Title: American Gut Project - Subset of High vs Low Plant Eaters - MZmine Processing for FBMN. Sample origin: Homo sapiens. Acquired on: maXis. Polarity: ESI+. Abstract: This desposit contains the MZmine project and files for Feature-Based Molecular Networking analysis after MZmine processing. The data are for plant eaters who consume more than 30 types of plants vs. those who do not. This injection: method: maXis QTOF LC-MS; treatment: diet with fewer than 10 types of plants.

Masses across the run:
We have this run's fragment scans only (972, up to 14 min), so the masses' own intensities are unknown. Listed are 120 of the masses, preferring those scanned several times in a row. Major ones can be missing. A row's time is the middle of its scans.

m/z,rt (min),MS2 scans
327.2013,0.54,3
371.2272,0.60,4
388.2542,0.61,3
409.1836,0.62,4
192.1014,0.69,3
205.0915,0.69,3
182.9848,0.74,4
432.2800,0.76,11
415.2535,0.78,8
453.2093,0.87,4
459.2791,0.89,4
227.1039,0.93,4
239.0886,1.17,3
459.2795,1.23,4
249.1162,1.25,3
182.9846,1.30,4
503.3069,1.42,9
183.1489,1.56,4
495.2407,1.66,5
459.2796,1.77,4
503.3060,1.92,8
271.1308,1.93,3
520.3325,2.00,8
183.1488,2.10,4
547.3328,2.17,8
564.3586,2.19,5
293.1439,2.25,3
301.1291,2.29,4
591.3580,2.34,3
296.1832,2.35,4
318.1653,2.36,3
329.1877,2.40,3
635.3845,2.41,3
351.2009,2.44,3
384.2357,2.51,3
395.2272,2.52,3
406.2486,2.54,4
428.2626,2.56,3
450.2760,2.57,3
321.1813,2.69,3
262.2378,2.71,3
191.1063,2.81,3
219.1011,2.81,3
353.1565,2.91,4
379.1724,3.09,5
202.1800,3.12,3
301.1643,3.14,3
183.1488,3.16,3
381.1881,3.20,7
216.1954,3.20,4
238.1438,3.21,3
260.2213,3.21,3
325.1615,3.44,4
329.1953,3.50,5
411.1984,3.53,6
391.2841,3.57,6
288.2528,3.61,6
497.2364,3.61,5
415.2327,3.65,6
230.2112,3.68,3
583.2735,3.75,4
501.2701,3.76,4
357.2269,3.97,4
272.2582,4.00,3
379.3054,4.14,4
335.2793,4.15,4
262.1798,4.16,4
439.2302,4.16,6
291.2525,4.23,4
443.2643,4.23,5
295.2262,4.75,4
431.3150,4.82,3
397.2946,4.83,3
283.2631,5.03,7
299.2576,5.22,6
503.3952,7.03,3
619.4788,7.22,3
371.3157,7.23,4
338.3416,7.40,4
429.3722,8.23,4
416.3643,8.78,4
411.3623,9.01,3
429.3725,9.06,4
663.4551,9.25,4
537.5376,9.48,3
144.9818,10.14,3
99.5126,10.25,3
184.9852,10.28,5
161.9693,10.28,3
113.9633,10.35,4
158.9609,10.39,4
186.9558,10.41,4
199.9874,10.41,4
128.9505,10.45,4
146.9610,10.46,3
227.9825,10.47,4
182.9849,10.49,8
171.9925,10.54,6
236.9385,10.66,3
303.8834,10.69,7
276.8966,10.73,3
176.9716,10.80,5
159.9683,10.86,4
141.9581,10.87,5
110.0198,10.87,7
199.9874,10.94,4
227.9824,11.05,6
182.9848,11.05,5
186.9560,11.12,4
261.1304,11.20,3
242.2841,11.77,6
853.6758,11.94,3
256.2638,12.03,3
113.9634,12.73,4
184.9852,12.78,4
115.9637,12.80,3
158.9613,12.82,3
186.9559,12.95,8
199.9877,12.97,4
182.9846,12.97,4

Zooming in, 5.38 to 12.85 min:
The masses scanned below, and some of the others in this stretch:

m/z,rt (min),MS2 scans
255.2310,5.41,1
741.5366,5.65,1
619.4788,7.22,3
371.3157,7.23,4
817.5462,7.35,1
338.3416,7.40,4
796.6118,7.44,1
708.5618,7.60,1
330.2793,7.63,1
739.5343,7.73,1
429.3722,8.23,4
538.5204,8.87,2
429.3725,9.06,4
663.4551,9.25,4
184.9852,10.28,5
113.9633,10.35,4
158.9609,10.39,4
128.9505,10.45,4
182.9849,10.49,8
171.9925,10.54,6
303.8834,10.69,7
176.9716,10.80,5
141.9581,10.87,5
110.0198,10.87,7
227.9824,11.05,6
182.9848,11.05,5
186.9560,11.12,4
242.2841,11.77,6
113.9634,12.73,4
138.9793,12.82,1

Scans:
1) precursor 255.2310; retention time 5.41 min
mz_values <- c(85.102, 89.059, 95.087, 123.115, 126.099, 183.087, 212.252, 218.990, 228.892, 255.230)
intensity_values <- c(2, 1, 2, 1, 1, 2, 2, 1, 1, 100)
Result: Ion formula probably C16H31O2+. This scan alone may not settle the call.

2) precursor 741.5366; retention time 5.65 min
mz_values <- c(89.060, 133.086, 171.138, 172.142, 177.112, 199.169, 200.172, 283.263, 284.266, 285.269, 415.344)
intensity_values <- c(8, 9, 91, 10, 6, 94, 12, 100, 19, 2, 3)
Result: Tentatively CCCCCCCCCCCCCCCC(=O)OCCOCCOCCOCCOCCOCCOCCOCCOCCOCCOCCO or a related isomer (C38H76O13, [M+H]+). Estimated probability 0.50.
Annotated peaks:
m/z 89.060 C4H9O2+
m/z 133.086 C6H13O3+
m/z 171.138 C10H19O2+
m/z 177.112 C8H17O4+
m/z 199.169 C12H23O2+
m/z 283.263 C18H35O2+
Ranked candidates for C38H76O13 [M+H]+:
CCCCCCCCCCCCCCCC(=O)OCCOCCOCCOCCOCCOCCOCCOCCOCCOCCOCCO 0.39
CCCCCCCCOCCOCCOCCOCCOCCOCCOCCOCCOCCOCCOCCOC(=O)CCCCCCC 0.05
something else 0.56

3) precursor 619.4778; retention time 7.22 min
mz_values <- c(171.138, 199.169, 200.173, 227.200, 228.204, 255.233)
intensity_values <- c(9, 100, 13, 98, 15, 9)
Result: The ion is C34H67O9+. Another ion of the same compound would help confirm this. Estimated probability 0.93.
Annotated peaks:
m/z 171.138 C10H19O2+
m/z 199.169 C12H23O2+
m/z 227.200 C14H27O2+
m/z 255.233 C16H31O2+

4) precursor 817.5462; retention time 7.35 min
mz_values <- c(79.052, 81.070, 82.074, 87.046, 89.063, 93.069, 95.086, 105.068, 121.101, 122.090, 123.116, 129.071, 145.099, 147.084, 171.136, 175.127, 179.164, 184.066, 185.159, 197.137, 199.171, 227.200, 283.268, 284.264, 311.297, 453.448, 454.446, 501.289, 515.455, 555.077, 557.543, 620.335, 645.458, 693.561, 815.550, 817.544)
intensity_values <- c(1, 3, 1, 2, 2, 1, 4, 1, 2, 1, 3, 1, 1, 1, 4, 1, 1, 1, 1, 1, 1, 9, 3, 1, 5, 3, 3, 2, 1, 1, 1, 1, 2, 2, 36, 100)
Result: By mass alone: 123.116 C9H15+, 121.101 C9H13+, 95.086 C7H11+, 81.070 C6H9+. No confident formula. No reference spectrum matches.

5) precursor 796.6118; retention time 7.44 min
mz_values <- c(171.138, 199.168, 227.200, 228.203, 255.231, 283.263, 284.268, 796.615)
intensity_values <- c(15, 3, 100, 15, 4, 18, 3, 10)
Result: C42H86NO12+; most likely C42H82O12 as [M+NH4]+. No structure assigned. Estimated probability 0.94.
Annotated peaks:
m/z 171.138 C10H19O2+
m/z 227.200 C14H27O2+
m/z 283.263 C18H35O2+
m/z 796.615 C42H86NO12+ (precursor)
Ranked candidates for C42H82O12 [M+NH4]+:
CCCCCCCCCCCC(=O)OCCOCCOCCOCCOCCOCCOCCOCCOCCOC(=O)CCCCCCCCCCC 0.44
CCCCCCCCCCCCCC(=O)OCCOCCOCCOCCOCCOCCOCCOCCOCCOC(=O)CCCCCCCCC (in silico) 0.06
something else 0.50

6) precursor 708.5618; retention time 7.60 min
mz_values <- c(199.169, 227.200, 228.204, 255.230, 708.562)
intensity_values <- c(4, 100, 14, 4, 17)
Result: C38H78NO10+; most likely C38H74O10 as [M+NH4]+. No structure assigned. Estimated probability 0.95.
Annotated peaks:
m/z 227.200 C14H27O2+
m/z 255.230 C16H31O2+
m/z 708.562 C38H78NO10+ (precursor)
Ranked candidates for C38H74O10 [M+NH4]+:
CCCCCCCCCCCC(=O)OCCOCCOCCOCCOCCOCCOCCOC(=O)CCCCCCCCCCC 0.48
something else 0.52

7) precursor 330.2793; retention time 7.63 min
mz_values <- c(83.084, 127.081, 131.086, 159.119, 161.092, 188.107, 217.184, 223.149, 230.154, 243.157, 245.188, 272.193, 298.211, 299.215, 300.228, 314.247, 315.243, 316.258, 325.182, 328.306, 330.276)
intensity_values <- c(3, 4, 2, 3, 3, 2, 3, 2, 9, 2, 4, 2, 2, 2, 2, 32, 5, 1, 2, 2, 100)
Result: Ion formula probably C22H36NO+. Estimated probability 0.61.
Annotated peaks:
m/z 131.086 C10H11+
m/z 188.107 C12H14NO+
m/z 230.154 C15H20NO+
m/z 245.188 C17H25O+ (loss of C5H11N)
m/z 314.247 C21H32NO+ (loss of CH4)
m/z 330.276 C22H36NO+ (precursor)
Ranked candidates for C22H35NO [M+H]+:
CCCCCCC1CCc2cc(C3CCC(N)(CO)C3)ccc2C1 0.11
something else 0.89

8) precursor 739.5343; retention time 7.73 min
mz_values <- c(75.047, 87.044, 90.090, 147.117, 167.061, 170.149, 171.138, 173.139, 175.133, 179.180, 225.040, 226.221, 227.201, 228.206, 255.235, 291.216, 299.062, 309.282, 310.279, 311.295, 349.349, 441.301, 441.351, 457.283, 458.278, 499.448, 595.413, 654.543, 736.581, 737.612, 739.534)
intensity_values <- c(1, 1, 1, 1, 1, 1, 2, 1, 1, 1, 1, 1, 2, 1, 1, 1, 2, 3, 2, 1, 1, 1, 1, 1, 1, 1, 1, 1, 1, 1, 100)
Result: By mass alone: 171.138 C10H19O2+, 147.117 C11H15+, 90.090 C4H12NO+, 87.044 C4H7O2+. No confident formula. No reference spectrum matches.

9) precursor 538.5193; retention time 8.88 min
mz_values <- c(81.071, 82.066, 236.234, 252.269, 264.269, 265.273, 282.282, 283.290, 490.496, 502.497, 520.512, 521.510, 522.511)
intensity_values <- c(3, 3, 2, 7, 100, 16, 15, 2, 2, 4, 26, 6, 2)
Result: C34H67NO3, seen as [M+H]+: Cer 18:1;O2/16:0. Double-bond positions are not determined.
Annotated peaks:
m/z 252.269 C17H34N+
m/z 264.269 C18H34N+
m/z 490.496 C33H64NO+ (loss of CH4O2)
m/z 502.497 C34H64NO+ (loss of 2 H2O)

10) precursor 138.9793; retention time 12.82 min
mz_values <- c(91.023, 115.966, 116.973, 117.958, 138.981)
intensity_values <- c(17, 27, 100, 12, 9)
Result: Reads as inorganic or metal-containing ion. This scan alone may not settle the call. Estimated probability 0.59.

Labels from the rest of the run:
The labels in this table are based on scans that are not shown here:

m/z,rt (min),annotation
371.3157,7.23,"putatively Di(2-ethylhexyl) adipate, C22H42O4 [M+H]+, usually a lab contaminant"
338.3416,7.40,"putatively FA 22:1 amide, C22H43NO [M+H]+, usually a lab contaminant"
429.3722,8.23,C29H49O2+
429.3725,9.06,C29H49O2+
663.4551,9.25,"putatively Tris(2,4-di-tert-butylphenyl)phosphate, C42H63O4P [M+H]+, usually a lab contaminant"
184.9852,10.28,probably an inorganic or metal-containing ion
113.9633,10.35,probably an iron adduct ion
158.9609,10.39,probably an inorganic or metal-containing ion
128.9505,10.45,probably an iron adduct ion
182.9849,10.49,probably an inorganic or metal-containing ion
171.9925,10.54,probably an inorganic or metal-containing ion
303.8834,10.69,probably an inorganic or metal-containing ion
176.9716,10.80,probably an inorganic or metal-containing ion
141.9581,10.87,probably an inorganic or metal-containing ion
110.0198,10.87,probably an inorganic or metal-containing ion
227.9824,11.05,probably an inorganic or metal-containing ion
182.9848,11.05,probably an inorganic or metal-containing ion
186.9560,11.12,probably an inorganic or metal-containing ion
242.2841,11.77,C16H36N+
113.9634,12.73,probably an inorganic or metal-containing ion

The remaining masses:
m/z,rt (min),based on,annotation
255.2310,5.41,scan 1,tentatively C16H31O2+
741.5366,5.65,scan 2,"tentatively CCCCCCCCCCCCCCCC(=O)OCCOCCOCCOCCOCCOCCOCCOCCOCCOCCOCCO or an isomer, C38H76O13 [M+H]+, usually a lab contaminant"
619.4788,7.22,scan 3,probably C34H67O9+
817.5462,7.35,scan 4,not assigned
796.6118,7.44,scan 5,probably C42H82O12 [M+NH4]+
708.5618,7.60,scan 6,probably C38H74O10 [M+NH4]+
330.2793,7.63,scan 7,tentatively C22H36NO+
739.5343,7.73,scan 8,not assigned
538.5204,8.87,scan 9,"putatively Cer 18:1;O2/16:0, C34H67NO3 [M+H]+"
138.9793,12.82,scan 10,probably an inorganic or metal-containing ion